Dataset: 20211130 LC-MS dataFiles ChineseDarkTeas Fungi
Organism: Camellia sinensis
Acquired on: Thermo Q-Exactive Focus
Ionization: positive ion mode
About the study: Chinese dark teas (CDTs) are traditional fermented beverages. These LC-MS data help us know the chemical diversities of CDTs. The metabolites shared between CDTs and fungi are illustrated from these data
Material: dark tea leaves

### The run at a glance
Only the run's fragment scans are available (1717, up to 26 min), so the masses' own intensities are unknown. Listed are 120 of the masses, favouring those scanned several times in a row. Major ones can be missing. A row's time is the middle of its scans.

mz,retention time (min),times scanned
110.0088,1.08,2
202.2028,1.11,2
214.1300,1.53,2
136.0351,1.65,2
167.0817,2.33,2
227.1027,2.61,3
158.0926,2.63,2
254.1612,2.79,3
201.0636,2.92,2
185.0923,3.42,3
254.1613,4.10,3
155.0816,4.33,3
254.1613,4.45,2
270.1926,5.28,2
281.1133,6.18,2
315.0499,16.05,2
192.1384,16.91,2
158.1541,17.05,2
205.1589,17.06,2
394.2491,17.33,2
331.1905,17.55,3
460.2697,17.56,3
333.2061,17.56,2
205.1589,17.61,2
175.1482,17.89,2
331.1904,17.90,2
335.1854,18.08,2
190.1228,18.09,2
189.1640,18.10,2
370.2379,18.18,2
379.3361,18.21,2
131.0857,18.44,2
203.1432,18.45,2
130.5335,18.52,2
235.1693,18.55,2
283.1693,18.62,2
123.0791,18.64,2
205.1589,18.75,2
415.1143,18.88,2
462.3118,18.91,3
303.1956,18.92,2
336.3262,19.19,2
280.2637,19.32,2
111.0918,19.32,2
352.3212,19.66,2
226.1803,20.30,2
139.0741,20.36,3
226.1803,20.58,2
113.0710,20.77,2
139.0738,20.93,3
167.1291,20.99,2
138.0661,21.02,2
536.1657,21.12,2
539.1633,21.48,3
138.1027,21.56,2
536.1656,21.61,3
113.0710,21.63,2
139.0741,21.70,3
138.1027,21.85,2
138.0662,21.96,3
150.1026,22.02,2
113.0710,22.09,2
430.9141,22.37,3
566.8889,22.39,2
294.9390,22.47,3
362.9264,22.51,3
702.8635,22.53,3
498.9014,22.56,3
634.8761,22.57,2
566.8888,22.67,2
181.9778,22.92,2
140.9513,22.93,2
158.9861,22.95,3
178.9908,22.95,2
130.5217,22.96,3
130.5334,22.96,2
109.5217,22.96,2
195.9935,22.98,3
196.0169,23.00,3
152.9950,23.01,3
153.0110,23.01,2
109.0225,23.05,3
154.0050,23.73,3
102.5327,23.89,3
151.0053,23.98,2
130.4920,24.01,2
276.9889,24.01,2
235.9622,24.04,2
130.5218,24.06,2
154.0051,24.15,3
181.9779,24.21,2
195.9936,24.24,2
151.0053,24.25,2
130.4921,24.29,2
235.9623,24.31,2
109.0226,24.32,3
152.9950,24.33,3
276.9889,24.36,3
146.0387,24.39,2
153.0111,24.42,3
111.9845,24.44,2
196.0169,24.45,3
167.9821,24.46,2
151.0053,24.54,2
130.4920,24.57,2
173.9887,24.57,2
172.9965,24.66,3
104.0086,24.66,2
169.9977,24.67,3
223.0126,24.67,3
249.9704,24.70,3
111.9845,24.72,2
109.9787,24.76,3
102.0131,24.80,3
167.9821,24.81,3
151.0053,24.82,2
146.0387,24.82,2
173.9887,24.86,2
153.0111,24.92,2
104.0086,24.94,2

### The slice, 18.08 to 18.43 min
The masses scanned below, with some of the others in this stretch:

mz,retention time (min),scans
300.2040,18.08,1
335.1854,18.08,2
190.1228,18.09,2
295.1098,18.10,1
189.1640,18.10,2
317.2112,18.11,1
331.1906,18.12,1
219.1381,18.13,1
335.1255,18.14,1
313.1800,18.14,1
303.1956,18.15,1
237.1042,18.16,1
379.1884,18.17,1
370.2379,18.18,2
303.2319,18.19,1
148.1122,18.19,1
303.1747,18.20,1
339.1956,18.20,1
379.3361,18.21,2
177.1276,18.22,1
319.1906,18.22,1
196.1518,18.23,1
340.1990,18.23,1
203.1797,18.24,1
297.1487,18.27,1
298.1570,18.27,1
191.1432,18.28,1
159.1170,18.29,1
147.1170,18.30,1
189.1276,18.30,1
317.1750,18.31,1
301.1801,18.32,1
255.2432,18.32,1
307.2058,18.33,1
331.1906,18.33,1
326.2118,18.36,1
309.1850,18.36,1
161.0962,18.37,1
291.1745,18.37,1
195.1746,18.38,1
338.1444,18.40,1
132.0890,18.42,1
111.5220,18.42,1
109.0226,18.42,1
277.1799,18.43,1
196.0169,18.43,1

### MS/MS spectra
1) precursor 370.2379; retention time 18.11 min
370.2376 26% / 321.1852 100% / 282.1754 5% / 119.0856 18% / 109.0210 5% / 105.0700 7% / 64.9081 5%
Ion formula C23H32NO3+; adduct and structure open. Estimated probability 0.99.
Peaks: 105.0700: C8H9+; 119.0856: C9H11+; 321.1852: C22H25O2+; 370.2376: C23H32NO3+ precursor

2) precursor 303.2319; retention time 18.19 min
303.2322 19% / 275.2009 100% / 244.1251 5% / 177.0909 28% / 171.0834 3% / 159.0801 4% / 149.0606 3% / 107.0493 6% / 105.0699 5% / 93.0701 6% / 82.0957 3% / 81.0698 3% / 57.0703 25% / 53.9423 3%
Ion formula C20H31O2+; adduct and structure open. Estimated probability 0.97.
Peaks: 57.0703: C4H9+; 93.0701: C7H9+; 105.0699: C8H9+; 107.0493: C7H7O+; 177.0909: C11H13O2+; 275.2009: C18H27O2+; 303.2322: C20H31O2+ precursor

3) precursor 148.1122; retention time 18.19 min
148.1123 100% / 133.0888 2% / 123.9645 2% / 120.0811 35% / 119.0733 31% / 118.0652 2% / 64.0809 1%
Ion formula C10H14N+; adduct and structure open. Estimated probability 1.00.
Peaks: 118.0652: C8H8N+; 119.0733: C8H9N+•; 120.0811: C8H10N+; 148.1123: C10H14N+ precursor

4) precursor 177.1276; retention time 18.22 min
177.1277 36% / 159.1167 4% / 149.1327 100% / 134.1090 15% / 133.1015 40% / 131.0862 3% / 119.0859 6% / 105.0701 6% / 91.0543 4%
Ion formula C12H17O+; adduct and structure open. Estimated probability 1.00. Class: Benzene and substituted derivatives.
Peaks: 91.0543: C7H7+; 105.0701: C8H9+; 119.0859: C9H11+; 133.1015: C10H13+; 134.1090: C10H14+•; 149.1327: C11H17+; 177.1277: C12H17O+ precursor

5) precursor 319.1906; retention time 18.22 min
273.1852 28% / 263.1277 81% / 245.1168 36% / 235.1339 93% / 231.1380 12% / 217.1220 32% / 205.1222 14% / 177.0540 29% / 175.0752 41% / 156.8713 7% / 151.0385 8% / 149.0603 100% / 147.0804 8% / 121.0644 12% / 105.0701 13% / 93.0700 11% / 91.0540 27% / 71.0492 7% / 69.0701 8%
Ion C19H27O4+, likely [M+H]+ of C19H26O4; structure open. Estimated probability 0.80.
Peaks: 69.0701: C5H9+; 71.0492: C4H7O+; 91.0540: C7H7+; 93.0700: C7H9+; 105.0701: C8H9+; 121.0644: C8H9O+; 147.0804: C10H11O+; 149.0603: C9H9O2+; 151.0385: C8H7O3+; 175.0752: C11H11O2+; 177.0540: C10H9O3+; 205.1222: C13H17O2+; 217.1220: C14H17O2+; 231.1380: C15H19O2+; 235.1339: C14H19O3+; 245.1168: C15H17O3+; 263.1277: C15H19O4+; 273.1852: C18H25O2+

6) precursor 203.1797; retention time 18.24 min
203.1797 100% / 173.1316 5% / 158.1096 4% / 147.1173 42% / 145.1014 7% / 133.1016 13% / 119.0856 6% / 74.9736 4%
Ion formula C15H23+; adduct and structure open. Estimated probability 1.00.
Peaks: 119.0856: C9H11+; 133.1016: C10H13+; 145.1014: C11H13+; 147.1173: C11H15+; 203.1797: C15H23+ precursor

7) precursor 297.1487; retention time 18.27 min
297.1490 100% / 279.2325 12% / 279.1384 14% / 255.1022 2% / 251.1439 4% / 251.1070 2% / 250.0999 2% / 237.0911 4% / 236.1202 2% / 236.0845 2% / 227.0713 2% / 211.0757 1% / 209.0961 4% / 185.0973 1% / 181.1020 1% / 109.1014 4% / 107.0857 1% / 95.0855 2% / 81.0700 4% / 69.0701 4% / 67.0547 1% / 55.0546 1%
[M+H]+ of C19H20O3; a weak lead is CC1OCC2=C1C(=O)C(=O)c1c2ccc2c1CCCC2(C)C or something close to it. Estimated probability 0.51.
Peaks: 55.0546: C4H7+; 67.0547: C5H7+; 69.0701: C5H9+; 81.0700: C6H9+; 95.0855: C7H11+; 107.0857: C8H11+; 109.1014: C8H13+; 181.1020: C14H13+; 185.0973: C13H13O+; 209.0961: C15H13O+; 211.0757: C14H11O2+; 227.0713: C14H11O3+; 236.0845: C16H12O2+•; 236.1202: C17H16O+•; 237.0911: C16H13O2+; 250.0999: C17H14O2+•; 251.1070: C17H15O2+; 251.1439: C18H19O+; 255.1022: C16H15O3+; 279.1384: C19H19O2+; 297.1490: C19H21O3+ precursor

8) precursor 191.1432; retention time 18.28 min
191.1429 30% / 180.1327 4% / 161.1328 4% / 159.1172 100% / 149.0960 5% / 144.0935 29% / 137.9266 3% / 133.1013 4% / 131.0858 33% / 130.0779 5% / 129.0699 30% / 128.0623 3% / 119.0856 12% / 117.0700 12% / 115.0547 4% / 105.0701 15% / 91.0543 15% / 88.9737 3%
Ion formula C13H19O+; adduct and structure open. Estimated probability 1.00. Class: Benzene and substituted derivatives.
Peaks: 91.0543: C7H7+; 105.0701: C8H9+; 117.0700: C9H9+; 119.0856: C9H11+; 129.0699: C10H9+; 131.0858: C10H11+; 144.0935: C11H12+•; 149.0960: C10H13O+; 159.1172: C12H15+; 191.1429: C13H19O+ precursor

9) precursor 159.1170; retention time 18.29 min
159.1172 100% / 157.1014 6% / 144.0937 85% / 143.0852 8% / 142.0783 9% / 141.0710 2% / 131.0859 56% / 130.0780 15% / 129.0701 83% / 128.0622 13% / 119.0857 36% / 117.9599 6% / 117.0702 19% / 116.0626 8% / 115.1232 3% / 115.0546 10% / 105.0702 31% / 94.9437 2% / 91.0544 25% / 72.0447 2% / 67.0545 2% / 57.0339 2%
Ion formula C12H15+; adduct and structure open. Estimated probability 1.00.
Peaks: 91.0544: C7H7+; 105.0702: C8H9+; 115.0546: C9H7+; 117.0702: C9H9+; 119.0857: C9H11+; 129.0701: C10H9+; 130.0780: C10H10+•; 131.0859: C10H11+; 143.0852: C11H11+; 144.0937: C11H12+•; 159.1172: C12H15+ precursor

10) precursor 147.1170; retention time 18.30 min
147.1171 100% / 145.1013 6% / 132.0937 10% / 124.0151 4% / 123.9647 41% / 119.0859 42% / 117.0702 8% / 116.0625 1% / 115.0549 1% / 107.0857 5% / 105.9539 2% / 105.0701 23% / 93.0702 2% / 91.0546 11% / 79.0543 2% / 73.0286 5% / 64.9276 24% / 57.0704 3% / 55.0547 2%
Ion formula C11H15+; adduct and structure open. Estimated probability 0.98.
Possible structures for C11H16O [M+H-H2O]+ (probability): p-tert-Butylbenzyl alcohol, CC(C)(C)c1ccc(CO)cc1, p=0.19; 2-tert-butyl-4-methylidenecyclohexa-2,5-dien-1-ol, C=C1C=CC(O)C(C(C)(C)C)=C1, p=0.05; not listed, p=0.76
Peaks: 55.0547: C4H7+; 57.0704: C4H9+; 79.0543: C6H7+; 91.0546: C7H7+; 93.0702: C7H9+; 105.0701: C8H9+; 107.0857: C8H11+; 117.0702: C9H9+; 119.0859: C9H11+; 132.0937: C10H12+•; 147.1171: C11H15+ precursor

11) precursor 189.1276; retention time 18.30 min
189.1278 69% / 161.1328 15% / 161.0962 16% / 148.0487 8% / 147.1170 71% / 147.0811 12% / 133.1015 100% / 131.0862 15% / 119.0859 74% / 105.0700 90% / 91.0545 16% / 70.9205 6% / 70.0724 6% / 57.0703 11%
Ion formula C13H17O+; adduct and structure open. Estimated probability 1.00.
Peaks: 57.0703: C4H9+; 91.0545: C7H7+; 105.0700: C8H9+; 119.0859: C9H11+; 131.0862: C10H11+; 133.1015: C10H13+; 147.0811: C10H11O+; 147.1170: C11H15+; 161.0962: C11H13O+; 161.1328: C12H17+; 189.1278: C13H17O+ precursor

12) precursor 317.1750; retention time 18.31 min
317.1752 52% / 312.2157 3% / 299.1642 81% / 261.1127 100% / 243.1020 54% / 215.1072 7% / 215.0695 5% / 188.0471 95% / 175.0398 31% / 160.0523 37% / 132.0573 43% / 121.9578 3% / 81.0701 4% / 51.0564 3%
Ion C19H25O4+, likely [M+H]+ of C19H24O4; structure open. Estimated probability 0.96.
Peaks: 81.0701: C6H9+; 132.0573: C9H8O+•; 160.0523: C10H8O2+•; 175.0398: C10H7O3+; 188.0471: C11H8O3+•; 215.1072: C14H15O2+; 243.1020: C15H15O3+; 261.1127: C15H17O4+; 299.1642: C19H23O3+; 317.1752: C19H25O4+ precursor

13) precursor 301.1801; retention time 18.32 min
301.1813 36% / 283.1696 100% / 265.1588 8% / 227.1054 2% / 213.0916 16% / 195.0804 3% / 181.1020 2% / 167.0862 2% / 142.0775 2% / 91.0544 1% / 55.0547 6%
Ion C19H25O3+, likely [M+H]+ of C19H24O3; structure open. Estimated probability 0.88.
Possible structures for C19H24O3 [M+H]+ (probability): CC(CO)C1=Cc2ccc3c(c2C(O)C1=O)CCCC3(C)C (in silico), p=0.09; Cc1cc2c(c3c1C(C)(C)CCC3)C(=O)OC21CC(C)CO1, p=0.08; Cc1cc2c(cc1C(=O)O)C1(C)CCCC(C)(C)C1CC2=O, p=0.07; not listed, p=0.76
Peaks: 55.0547: C4H7+; 213.0916: C14H13O2+; 265.1588: C19H21O+; 283.1696: C19H23O2+; 301.1813: C19H25O3+ precursor

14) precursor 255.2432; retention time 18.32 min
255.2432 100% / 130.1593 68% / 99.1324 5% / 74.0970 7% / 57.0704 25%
Ion C15H31N2O+, likely [M+H]+ of C15H30N2O; structure open. Estimated probability 0.99. Class: Organic carbonic acids and derivatives.
Possible structures for C15H30N2O [M+H]+ (probability): 3-cyclohexyl-1,1-bis(2-methylpropyl)urea, CC(C)CN(CC(C)C)C(=O)NC1CCCCC1, p=0.34; 1,1-dibutyl-3-cyclohexylurea, CCCCN(CCCC)C(=O)NC1CCCCC1, p=0.14; not listed, p=0.52
Peaks: 57.0704: C4H9+; 74.0970: C4H12N+; 130.1593: C8H20N+; 255.2432: C15H31N2O+ precursor

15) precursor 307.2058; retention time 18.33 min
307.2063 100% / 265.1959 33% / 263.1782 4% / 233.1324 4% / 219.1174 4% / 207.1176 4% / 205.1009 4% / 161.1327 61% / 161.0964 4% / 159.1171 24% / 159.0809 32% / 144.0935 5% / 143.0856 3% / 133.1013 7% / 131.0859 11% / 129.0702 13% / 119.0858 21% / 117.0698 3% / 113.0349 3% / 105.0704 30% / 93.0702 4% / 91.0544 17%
Ion formula C22H27O+; adduct and structure open. Estimated probability 0.98.
Peaks: 91.0544: C7H7+; 93.0702: C7H9+; 105.0704: C8H9+; 117.0698: C9H9+; 119.0858: C9H11+; 129.0702: C10H9+; 131.0859: C10H11+; 133.1013: C10H13+; 143.0856: C11H11+; 159.0809: C11H11O+; 159.1171: C12H15+; 161.0964: C11H13O+; 161.1327: C12H17+; 205.1009: C16H13+; 207.1176: C16H15+; 219.1174: C17H15+; 233.1324: C18H17+; 265.1959: C20H25+; 307.2063: C22H27O+ precursor

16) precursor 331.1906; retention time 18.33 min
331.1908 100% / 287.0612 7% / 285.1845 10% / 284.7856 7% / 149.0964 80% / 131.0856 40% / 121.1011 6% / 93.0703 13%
Ion C20H27O4+, likely [M+H]+ of C20H26O4; structure open. Estimated probability 0.72.
Peaks: 93.0703: C7H9+; 121.1011: C9H13+; 131.0856: C10H11+; 149.0964: C10H13O+; 285.1845: C19H25O2+; 331.1908: C20H27O4+ precursor

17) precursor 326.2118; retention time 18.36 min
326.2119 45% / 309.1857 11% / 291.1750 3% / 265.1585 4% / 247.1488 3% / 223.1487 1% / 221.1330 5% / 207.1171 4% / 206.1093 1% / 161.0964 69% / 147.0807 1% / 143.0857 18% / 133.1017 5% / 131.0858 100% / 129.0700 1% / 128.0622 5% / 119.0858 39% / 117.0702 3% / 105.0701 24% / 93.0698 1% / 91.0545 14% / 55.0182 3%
Ion formula C21H28NO2+; adduct and structure open. Estimated probability 1.00. Class: Benzene and substituted derivatives.
Peaks: 91.0545: C7H7+; 105.0701: C8H9+; 119.0858: C9H11+; 131.0858: C10H11+; 133.1017: C10H13+; 143.0857: C11H11+; 161.0964: C11H13O+; 207.1171: C16H15+; 221.1330: C17H17+; 265.1585: C19H21O+; 309.1857: C21H25O2+; 326.2119: C21H28NO2+ precursor

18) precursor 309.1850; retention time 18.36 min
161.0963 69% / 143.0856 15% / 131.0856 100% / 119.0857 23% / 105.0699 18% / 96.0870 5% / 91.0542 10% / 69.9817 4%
Ion C21H25O2+, likely [M+H]+ of C21H24O2; structure open. Estimated probability 0.70.
Peaks: 91.0542: C7H7+; 105.0699: C8H9+; 119.0857: C9H11+; 131.0856: C10H11+; 143.0856: C11H11+; 161.0963: C11H13O+

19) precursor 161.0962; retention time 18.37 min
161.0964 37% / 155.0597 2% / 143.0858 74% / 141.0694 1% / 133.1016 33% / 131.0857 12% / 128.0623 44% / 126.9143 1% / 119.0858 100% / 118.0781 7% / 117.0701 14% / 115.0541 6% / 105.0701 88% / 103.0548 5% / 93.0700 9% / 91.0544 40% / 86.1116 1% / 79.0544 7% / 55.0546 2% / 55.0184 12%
Ion formula C11H13O+; adduct and structure open. Estimated probability 1.00.
Peaks: 55.0184: C3H3O+; 79.0544: C6H7+; 91.0544: C7H7+; 93.0700: C7H9+; 103.0548: C8H7+; 105.0701: C8H9+; 115.0541: C9H7+; 117.0701: C9H9+; 119.0858: C9H11+; 128.0623: C10H8+•; 131.0857: C10H11+; 133.1016: C10H13+; 143.0858: C11H11+; 161.0964: C11H13O+ precursor

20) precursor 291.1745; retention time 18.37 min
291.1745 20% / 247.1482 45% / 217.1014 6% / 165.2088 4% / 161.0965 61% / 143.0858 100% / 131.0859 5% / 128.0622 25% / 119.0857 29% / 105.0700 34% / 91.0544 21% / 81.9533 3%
Ion formula probably C21H23O+. Estimated probability 0.85.
Peaks: 91.0544: C7H7+; 105.0700: C8H9+; 119.0857: C9H11+; 128.0622: C10H8+•; 131.0859: C10H11+; 143.0858: C11H11+; 161.0965: C11H13O+; 217.1014: C17H13+; 247.1482: C19H19+; 291.1745: C21H23O+ precursor

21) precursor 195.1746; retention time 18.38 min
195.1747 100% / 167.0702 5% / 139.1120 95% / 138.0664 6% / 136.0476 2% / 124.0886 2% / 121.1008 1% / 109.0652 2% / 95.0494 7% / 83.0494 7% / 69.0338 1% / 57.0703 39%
Ion formula C13H23O+; adduct and structure open. Estimated probability 0.95.
Peaks: 57.0703: C4H9+; 83.0494: C5H7O+; 95.0494: C6H7O+; 139.1120: C9H15O+; 195.1747: C13H23O+ precursor

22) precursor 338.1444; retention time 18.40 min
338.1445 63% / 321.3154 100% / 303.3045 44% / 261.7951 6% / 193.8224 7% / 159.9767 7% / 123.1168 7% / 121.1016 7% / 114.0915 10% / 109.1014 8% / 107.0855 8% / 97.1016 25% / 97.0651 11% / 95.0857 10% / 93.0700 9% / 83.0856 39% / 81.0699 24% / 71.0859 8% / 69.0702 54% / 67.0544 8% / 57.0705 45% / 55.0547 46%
Small ions: 123.1168 C9H15+, 121.1016 C9H13+, 114.0915 C6H12NO+, 109.1014 C8H13+, 107.0855 C8H11+, 97.1016 C7H13+, 97.0651 C6H9O+, 95.0857 C7H11+, 93.0700 C7H9+, 83.0856 C6H11+, 81.0699 C6H9+, 71.0859 C5H11+, 69.0702 C5H9+, 67.0544 C5H7+, 57.0705 C4H9+, 55.0547 C4H7+. No formula scored well. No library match.

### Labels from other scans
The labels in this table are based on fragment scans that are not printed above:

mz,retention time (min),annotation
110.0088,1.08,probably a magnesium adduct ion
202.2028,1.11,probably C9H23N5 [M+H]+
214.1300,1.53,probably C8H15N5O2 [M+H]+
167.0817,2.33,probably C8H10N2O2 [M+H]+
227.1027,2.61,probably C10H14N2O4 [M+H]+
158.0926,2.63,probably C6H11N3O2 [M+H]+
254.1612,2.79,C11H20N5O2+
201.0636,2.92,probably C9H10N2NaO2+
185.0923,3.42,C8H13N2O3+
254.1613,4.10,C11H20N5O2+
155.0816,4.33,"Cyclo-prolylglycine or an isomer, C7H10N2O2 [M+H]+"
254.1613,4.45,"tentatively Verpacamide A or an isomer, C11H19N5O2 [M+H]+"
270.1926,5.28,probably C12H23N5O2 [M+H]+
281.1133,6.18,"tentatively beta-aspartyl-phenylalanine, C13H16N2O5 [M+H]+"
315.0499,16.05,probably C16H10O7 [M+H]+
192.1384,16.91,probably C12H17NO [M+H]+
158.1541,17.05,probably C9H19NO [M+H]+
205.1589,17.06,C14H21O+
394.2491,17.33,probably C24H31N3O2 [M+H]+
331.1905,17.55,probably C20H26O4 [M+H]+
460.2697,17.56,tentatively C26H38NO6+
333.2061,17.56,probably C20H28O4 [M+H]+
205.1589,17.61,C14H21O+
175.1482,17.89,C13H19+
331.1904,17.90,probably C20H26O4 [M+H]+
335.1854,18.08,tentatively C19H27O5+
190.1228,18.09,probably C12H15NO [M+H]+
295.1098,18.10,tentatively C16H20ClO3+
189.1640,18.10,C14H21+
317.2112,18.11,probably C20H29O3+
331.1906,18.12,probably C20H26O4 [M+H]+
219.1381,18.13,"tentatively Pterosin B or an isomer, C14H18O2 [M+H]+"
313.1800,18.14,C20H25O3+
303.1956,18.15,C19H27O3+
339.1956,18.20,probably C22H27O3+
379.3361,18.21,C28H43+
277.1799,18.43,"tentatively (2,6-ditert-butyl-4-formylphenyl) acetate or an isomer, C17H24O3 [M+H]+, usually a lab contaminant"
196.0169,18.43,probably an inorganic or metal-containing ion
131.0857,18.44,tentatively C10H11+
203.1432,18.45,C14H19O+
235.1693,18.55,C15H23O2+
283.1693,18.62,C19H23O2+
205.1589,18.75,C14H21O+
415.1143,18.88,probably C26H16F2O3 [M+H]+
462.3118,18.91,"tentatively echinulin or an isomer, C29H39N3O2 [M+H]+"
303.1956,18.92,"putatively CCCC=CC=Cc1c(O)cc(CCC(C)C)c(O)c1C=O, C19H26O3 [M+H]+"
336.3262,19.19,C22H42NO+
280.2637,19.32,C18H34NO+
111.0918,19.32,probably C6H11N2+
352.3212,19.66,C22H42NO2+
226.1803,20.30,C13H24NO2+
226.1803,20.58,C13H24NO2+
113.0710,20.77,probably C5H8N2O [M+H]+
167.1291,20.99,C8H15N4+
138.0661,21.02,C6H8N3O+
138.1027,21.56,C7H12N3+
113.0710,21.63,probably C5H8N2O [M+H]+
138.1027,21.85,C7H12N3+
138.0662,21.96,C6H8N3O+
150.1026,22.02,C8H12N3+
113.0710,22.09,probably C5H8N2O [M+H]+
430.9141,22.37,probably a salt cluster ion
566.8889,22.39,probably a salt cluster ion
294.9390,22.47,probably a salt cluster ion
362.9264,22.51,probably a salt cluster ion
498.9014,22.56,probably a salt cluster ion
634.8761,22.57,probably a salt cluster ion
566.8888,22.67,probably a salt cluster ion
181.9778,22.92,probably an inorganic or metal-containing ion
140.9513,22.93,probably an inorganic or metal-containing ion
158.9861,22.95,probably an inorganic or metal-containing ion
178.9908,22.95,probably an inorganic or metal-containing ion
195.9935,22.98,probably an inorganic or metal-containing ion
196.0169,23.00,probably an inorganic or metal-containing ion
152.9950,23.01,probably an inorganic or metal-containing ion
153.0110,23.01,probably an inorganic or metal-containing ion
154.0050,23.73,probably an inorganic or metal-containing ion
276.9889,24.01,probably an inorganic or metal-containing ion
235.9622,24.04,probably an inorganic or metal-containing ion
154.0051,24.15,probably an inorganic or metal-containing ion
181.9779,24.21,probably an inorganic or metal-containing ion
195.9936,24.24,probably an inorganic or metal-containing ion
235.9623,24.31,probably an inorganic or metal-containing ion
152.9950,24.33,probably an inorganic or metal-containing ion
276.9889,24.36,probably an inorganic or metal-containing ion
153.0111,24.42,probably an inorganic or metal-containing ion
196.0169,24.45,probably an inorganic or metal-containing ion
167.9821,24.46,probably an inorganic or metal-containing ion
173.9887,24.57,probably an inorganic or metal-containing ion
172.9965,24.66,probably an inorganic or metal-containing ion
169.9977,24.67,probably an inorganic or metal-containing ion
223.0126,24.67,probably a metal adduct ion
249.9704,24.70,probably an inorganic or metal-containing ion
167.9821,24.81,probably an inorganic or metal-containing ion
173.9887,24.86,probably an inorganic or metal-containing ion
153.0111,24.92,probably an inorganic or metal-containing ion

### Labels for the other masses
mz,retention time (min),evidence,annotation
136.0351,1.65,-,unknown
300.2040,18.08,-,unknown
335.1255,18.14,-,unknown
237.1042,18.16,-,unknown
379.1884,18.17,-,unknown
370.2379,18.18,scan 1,C23H32NO3+
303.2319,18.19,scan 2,C20H31O2+
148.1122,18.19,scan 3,C10H14N+
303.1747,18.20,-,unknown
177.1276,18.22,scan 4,C12H17O+
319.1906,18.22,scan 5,probably C19H26O4 [M+H]+
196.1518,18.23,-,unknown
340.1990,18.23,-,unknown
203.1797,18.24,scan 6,C15H23+
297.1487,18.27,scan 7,"tentatively CC1OCC2=C1C(=O)C(=O)c1c2ccc2c1CCCC2(C)C or an isomer, C19H20O3 [M+H]+"
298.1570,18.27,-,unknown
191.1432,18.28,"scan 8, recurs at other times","C13H19O+ (perhaps background, or a peak's tail)"
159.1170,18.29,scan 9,C12H15+
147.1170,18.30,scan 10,C11H15+
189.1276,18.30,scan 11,C13H17O+
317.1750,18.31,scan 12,probably C19H24O4 [M+H]+
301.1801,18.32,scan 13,probably C19H24O3 [M+H]+
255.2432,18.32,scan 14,probably C15H30N2O [M+H]+
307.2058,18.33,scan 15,C22H27O+
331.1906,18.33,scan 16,probably C20H26O4 [M+H]+
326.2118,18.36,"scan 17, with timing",probably [M+NH4]+ of the molecule that gives 309.1850 (C21H24O2)
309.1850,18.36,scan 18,probably C21H24O2 [M+H]+
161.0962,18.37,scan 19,C11H13O+
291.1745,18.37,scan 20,tentatively C21H23O+
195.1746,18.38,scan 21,C13H23O+
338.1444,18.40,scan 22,unknown
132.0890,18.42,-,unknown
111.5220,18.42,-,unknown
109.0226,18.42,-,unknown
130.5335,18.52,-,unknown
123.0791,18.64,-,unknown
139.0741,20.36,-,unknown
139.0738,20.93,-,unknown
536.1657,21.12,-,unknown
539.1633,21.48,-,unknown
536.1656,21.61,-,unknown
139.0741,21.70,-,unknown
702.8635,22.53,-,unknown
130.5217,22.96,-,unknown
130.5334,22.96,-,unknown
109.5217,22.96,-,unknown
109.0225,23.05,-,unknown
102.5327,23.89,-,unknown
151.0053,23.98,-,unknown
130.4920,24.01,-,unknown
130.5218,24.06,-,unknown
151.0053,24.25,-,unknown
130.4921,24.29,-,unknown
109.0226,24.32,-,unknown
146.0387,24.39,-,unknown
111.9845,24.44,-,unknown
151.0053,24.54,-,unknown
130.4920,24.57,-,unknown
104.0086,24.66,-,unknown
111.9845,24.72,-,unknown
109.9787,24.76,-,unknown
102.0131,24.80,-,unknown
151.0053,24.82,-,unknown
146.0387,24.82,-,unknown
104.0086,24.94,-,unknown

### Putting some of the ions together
- At 18.36 min, 2 masses probably come from one molecule, C21H24O2: 309.1850 [M+H]+ and 326.2118 [M+NH4]+.